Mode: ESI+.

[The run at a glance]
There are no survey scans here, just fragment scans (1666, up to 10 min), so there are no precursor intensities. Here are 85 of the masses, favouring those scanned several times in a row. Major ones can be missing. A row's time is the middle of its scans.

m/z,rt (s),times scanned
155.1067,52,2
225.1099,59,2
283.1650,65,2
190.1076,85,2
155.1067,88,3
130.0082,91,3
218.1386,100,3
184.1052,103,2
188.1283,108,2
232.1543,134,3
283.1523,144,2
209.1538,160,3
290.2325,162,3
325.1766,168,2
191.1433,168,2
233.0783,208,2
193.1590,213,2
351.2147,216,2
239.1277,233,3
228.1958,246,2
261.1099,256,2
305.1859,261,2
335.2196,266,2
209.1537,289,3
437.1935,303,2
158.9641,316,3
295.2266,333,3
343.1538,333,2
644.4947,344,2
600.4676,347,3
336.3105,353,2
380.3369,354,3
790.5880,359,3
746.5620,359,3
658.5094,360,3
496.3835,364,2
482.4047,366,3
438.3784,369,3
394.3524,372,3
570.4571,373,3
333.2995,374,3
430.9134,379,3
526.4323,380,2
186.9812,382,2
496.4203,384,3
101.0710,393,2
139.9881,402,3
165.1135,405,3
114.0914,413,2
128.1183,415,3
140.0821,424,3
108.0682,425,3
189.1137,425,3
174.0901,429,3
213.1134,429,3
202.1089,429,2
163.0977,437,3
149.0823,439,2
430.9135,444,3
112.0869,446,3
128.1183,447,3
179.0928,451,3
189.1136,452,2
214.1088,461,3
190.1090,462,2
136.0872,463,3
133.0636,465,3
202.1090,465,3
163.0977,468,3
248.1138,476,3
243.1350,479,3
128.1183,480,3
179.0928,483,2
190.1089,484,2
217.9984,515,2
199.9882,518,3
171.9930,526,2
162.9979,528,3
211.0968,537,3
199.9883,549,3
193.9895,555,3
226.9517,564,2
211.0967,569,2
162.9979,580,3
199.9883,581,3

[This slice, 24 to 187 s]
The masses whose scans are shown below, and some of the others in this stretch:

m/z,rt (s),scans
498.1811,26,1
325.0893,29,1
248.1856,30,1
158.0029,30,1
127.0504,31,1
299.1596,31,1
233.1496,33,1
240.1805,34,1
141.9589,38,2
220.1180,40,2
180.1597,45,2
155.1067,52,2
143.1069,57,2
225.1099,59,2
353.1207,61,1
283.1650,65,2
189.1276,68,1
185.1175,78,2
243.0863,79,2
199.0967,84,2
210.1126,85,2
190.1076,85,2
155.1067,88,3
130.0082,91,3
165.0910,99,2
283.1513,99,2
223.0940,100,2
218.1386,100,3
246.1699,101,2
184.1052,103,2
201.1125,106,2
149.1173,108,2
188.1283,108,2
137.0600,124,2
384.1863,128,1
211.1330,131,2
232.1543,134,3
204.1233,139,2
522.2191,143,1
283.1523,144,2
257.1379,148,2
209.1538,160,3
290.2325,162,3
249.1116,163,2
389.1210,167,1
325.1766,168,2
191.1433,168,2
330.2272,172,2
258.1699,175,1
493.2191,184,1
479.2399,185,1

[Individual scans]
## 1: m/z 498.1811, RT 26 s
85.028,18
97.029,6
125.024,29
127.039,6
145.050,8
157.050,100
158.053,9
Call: Ion C19H32NO14+, likely [M+NH4]+ of C19H28O14; structure open.
Possible structures for C19H28O14 [M+NH4]+ (probability): COc1cc(OC2OC(COC3OC(CO)C(O)C(O)C3O)C(O)C(O)C2O)cc(O)c1O (in silico), p=0.09; COc1c(O)cc(OC2OC(COC3OC(CO)C(O)C(O)C3O)C(O)C(O)C2O)cc1O (in silico), p=0.04; not listed, p=0.87
Fragment ions: 157.050 C7H9O4+; 145.050 C6H9O4+; 127.039 C6H7O3+; 125.024 C6H5O3+; 97.029 C5H5O2+; 85.028 C4H5O2+

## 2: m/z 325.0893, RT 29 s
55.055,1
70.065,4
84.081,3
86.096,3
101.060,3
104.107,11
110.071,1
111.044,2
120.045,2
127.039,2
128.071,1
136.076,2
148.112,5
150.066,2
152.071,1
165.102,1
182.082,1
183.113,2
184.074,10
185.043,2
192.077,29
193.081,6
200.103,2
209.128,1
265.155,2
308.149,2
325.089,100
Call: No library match. No formula scored well. By mass alone: 136.076 C8H10NO+, 128.071 C6H10NO2+, 127.039 C6H7O3+, 111.044 C6H7O2+, 104.107 C5H14NO+, 101.060 C5H9O2+, 86.096 C5H12N+, 84.081 C5H10N+, 70.065 C4H8N+, 55.055 C4H7+. Often a marker: 104.107 (choline); isomers are possible.

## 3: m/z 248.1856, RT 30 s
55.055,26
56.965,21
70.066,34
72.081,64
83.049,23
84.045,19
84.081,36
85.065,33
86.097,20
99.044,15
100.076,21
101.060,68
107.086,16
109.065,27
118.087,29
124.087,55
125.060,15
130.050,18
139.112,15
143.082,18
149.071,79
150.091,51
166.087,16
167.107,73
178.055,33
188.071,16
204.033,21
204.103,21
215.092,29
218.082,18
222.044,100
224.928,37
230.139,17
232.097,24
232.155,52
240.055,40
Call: Ion C12H26NO4+, likely [M+H]+ of C12H25NO4; structure open. This scan alone may not settle the call.
Fragment ions: 232.155 C11H22NO4+ loss of CH4; 167.107 C10H15O2+; 150.091 C9H12NO+; 139.112 C9H15O+; 130.050 C5H8NO3+; 125.060 C7H9O2+; 118.087 C5H12NO2+; 109.065 C7H9O+; 107.086 C8H11+; 101.060 C5H9O2+; 100.076 C5H10NO+; 99.044 C5H7O2+; 86.097 C5H12N+; 85.065 C5H9O+; 84.081 C5H10N+; 84.045 C4H6NO+; 83.049 C5H7O+; 72.081 C4H10N+; 70.066 C4H8N+; 55.055 C4H7+

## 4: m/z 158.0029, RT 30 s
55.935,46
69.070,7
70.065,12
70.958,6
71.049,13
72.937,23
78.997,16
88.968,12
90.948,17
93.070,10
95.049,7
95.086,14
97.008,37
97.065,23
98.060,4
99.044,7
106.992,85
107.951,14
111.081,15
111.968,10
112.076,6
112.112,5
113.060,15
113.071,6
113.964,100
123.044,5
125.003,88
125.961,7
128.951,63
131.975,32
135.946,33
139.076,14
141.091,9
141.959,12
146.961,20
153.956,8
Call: Probably not a sample metabolite as such: iron adduct ion, FeC5H10O2+.

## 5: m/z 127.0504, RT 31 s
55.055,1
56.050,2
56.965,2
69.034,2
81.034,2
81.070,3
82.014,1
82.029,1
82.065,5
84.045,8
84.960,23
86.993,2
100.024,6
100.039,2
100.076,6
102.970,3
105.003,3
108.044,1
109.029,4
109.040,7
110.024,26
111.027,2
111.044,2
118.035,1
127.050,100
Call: [M+H]+ of C5H6N2O2, probably Thymine, Cc1cnc(O)nc1O.

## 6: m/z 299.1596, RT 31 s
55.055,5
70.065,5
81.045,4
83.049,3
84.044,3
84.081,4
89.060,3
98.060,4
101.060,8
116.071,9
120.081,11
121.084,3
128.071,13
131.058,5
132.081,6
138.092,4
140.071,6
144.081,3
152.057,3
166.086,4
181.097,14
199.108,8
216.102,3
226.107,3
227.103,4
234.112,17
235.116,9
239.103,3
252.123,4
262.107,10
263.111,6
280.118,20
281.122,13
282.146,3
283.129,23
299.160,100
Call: Tentative composition C14H23N2O5+. Another ion of the same compound would help confirm this.
Fragment ions: 299.160 precursor; 283.129 C13H19N2O5+ loss of CH4; 252.123 C13H18NO4+ loss of CH5NO; 239.103 C11H15N2O4+ loss of C3H8O; 234.112 C13H16NO3+; 227.103 C10H15N2O4+ loss of C4H8O; 226.107 C11H16NO4+ loss of C3H7NO; 216.102 C13H14NO2+; 199.108 C9H15N2O3+; 181.097 C9H13N2O2+; 166.086 C9H12NO2+; 144.081 C10H10N+; 140.071 C7H10NO2+; 138.092 C8H12NO+; 132.081 C9H10N+; 128.071 C6H10NO2+; 120.081 C8H10N+; 116.071 C5H10NO2+; 101.060 C5H9O2+; 98.060 C5H8NO+; 89.060 C4H9O2+; 84.081 C5H10N+; 84.044 C4H6NO+; 83.049 C5H7O+; 81.045 C4H5N2+; 70.065 C4H8N+; 55.055 C4H7+

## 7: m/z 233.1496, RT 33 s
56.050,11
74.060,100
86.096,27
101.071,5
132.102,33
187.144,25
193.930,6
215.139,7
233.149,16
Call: Ion C10H21N2O4+, likely [M+H]+ of C10H20N2O4; structure open. Class: Carboxylic acids and derivatives.
Fragment ions: 233.149 precursor; 215.139 C10H19N2O3+ loss of H2O; 187.144 C9H19N2O2+ loss of CH2O2; 132.102 C6H14NO2+; 101.071 C4H9N2O+; 86.096 C5H12N+; 74.060 C3H8NO+; 56.050 C3H6N+

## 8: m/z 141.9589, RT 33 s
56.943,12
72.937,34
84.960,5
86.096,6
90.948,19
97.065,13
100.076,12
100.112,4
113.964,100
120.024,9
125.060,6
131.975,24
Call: Likely inorganic or metal-containing ion.

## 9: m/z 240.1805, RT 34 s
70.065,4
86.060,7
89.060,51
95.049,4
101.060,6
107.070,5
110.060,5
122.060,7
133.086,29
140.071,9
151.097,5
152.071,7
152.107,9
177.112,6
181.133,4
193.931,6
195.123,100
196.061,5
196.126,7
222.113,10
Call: Ion C10H26NO5+, likely [M+NH4]+ of C10H22O5; structure open. Class: Organooxygen compounds.
Possible structures for C10H22O5 [M+NH4]+ (probability): 3,6,9,12-Tetraoxatetradecan-1-ol, CCOCCOCCOCCOCCO, p=0.43; not listed, p=0.57
Fragment ions: 195.123 C8H19O5+ loss of C2H7N; 177.112 C8H17O4+; 152.107 C9H14NO+; 151.097 C6H15O4+ loss of C4H11NO; 107.070 C4H11O3+; 101.060 C5H9O2+; 95.049 C6H7O+; 89.060 C4H9O2+

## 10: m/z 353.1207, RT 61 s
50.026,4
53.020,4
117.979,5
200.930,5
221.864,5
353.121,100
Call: Composition C15H22NaO8+; not identified further. Another ion of the same compound would help confirm this.

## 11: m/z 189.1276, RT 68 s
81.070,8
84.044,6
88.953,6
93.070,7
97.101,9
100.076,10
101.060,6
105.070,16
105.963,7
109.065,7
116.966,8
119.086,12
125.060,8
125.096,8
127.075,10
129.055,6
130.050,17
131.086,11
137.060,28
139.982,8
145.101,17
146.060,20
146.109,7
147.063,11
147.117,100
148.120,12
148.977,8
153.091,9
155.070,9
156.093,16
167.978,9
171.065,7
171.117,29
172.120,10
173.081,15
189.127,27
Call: Composition C13H17O+; not identified further.
Fragment ions: 189.127 precursor; 171.117 C13H15+ loss of H2O; 156.093 C12H12+•; 147.117 C11H15+ loss of C2H2O; 145.101 C11H13+ loss of C2H4O; 131.086 C10H11+ loss of C3H6O; 125.096 C8H13O+ loss of C5H4; 119.086 C9H11+ loss of C4H6O; 109.065 C7H9O+ loss of C6H8; 105.070 C8H9+ loss of C5H8O; 97.101 C7H13+ loss of C6H4O; 93.070 C7H9+ loss of C6H8O; 81.070 C6H9+

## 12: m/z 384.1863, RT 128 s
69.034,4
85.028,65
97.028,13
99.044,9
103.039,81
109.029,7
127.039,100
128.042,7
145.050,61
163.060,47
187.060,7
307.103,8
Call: Ion C15H30NO10+, likely [M+NH4]+ of C15H26O10; structure open. Class: Saccharolipids.
Possible structures for C15H26O10 [M+NH4]+ (probability): CC(C)OC1OC(COC(=O)CC(C)(O)CC(=O)O)C(O)C(O)C1O, p=0.22; CC(C)OC1OC(CO)C(OC(=O)CC(C)(O)CC(=O)O)C(O)C1O, p=0.13; not listed, p=0.65
Fragment ions: 307.103 C12H19O9+; 187.060 C8H11O5+; 163.060 C6H11O5+; 145.050 C6H9O4+; 127.039 C6H7O3+; 109.029 C6H5O2+; 103.039 C4H7O3+; 99.044 C5H7O2+; 97.028 C5H5O2+; 85.028 C4H5O2+; 69.034 C4H5O+

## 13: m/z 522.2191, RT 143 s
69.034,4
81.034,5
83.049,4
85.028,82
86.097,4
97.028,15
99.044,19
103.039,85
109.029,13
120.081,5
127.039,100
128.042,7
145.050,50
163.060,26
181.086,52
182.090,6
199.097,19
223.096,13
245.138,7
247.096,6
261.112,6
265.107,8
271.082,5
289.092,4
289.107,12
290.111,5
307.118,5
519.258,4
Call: Ion C22H36NO13+, likely [M+NH4]+ of C22H32O13; structure open.
Fragment ions: 289.092 C12H17O8+; 271.082 C12H15O7+; 265.107 C14H17O5+; 261.112 C15H17O4+; 247.096 C14H15O4+; 245.138 C12H21O5+; 223.096 C12H15O4+; 199.097 C10H15O4+; 181.086 C10H13O3+; 163.060 C6H11O5+; 145.050 C6H9O4+; 127.039 C6H7O3+; 109.029 C6H5O2+; 103.039 C4H7O3+; 99.044 C5H7O2+; 97.028 C5H5O2+; 85.028 C4H5O2+; 83.049 C5H7O+; 81.034 C5H5O+; 69.034 C4H5O+

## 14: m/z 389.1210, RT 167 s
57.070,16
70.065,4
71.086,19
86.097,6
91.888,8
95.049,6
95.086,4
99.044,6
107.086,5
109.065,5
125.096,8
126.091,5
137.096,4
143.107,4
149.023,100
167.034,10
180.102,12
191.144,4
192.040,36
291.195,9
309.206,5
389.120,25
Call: Ion C18H22NaO8+, likely [M+Na]+ of C18H22O8; structure open.
Fragment ions: 389.120 precursor; 192.040 C8H9NaO4+•; 191.144 C13H19O+; 167.034 C8H7O4+; 149.023 C8H5O3+; 143.107 C8H15O2+; 137.096 C9H13O+; 125.096 C8H13O+; 109.065 C7H9O+; 107.086 C8H11+; 99.044 C5H7O2+; 95.086 C7H11+; 95.049 C6H7O+; 71.086 C5H11+; 57.070 C4H9+

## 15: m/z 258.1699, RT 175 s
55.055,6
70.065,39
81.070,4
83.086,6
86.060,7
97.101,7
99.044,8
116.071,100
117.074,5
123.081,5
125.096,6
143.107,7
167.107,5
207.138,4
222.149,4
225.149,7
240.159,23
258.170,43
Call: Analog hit: 3-hydroxylauroyl proline | CCCCCCCCCC(O)CC(=O)N1CCCC1C(=O)O | [M+H]+ | delta -56.0626 | -C4H8. (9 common, 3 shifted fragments) That gives C13H23NO4 ([M+H]+). The scaffold is a hypothesis.
Fragment ions: 258.170 precursor; 240.159 C13H22NO3+ loss of H2O; 125.096 C8H13O+; 116.071 C5H10NO2+; 97.101 C7H13+; 83.086 C6H11+; 81.070 C6H9+; 70.065 C4H8N+; 55.055 C4H7+

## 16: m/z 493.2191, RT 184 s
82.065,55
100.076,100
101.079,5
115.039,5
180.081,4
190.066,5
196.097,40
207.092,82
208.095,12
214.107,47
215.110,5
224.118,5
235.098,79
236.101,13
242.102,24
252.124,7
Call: Composition C25H29N6O5+; not identified further.
Fragment ions: 242.102 C11H16NO5+; 224.118 C14H14N3+; 214.107 C10H16NO4+; 207.092 C14H11N2+; 196.097 C10H14NO3+; 190.066 C14H8N+; 180.081 C13H10N+; 115.039 C5H7O3+; 100.076 C5H10NO+; 82.065 C5H8N+

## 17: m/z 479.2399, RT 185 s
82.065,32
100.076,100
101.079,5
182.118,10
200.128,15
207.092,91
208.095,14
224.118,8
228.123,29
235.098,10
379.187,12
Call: Ion C25H31N6O4+, likely [M+H]+ of C25H30N6O4; structure open.
Fragment ions: 379.187 C20H23N6O2+; 228.123 C11H18NO4+; 224.118 C14H14N3+; 207.092 C14H11N2+; 200.128 C10H18NO3+; 182.118 C10H16NO2+; 100.076 C5H10NO+; 82.065 C5H8N+

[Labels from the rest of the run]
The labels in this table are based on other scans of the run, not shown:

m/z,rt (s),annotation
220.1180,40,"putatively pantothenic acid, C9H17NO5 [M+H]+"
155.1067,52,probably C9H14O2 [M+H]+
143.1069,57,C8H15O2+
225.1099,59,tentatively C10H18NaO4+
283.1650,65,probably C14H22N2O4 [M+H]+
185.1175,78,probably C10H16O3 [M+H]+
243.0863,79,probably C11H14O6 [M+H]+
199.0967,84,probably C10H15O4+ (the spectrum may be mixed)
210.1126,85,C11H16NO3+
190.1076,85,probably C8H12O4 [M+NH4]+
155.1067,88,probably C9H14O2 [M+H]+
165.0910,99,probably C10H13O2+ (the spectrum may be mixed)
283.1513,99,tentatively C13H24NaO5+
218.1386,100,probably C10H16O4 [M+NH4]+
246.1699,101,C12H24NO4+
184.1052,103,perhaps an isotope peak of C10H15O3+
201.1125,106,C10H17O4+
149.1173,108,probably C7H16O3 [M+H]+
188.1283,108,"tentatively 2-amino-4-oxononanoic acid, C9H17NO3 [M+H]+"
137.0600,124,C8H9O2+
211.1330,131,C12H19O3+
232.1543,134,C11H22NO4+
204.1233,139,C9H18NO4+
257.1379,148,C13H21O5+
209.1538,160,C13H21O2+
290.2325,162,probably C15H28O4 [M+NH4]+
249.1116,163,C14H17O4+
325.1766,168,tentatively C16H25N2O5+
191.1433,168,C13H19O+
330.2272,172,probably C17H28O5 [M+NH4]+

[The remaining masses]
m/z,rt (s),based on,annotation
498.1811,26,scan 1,probably C19H28O14 [M+NH4]+
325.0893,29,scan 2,not assigned
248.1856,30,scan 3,probably C12H25NO4 [M+H]+
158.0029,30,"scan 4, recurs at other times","probably an iron adduct ion (perhaps background, or a peak's tail)"
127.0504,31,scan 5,"likely Thymine, C5H6N2O2 [M+H]+"
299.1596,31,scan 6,tentatively C14H23N2O5+
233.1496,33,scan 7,probably C10H20N2O4 [M+H]+
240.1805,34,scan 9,probably C10H22O5 [M+NH4]+
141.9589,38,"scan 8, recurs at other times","probably an inorganic or metal-containing ion (perhaps background, or a peak's tail)"
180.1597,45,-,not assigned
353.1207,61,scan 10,probably C15H22NaO8+
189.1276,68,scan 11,C13H17O+
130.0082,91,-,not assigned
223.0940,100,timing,probably [M+Na]+ of the molecule that gives 218.1386 (C10H16O4)
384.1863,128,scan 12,probably C15H26O10 [M+NH4]+
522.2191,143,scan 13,probably C22H32O13 [M+NH4]+
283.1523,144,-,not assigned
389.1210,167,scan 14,probably C18H22O8 [M+Na]+
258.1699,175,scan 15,probably C13H23NO4 [M+H]+
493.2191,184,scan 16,C25H29N6O5+
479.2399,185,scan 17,probably C25H30N6O4 [M+H]+

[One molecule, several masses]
- At 100 s, 2 masses probably come from one molecule, C10H16O4: 218.1386 [M+NH4]+ and 223.0940 [M+Na]+.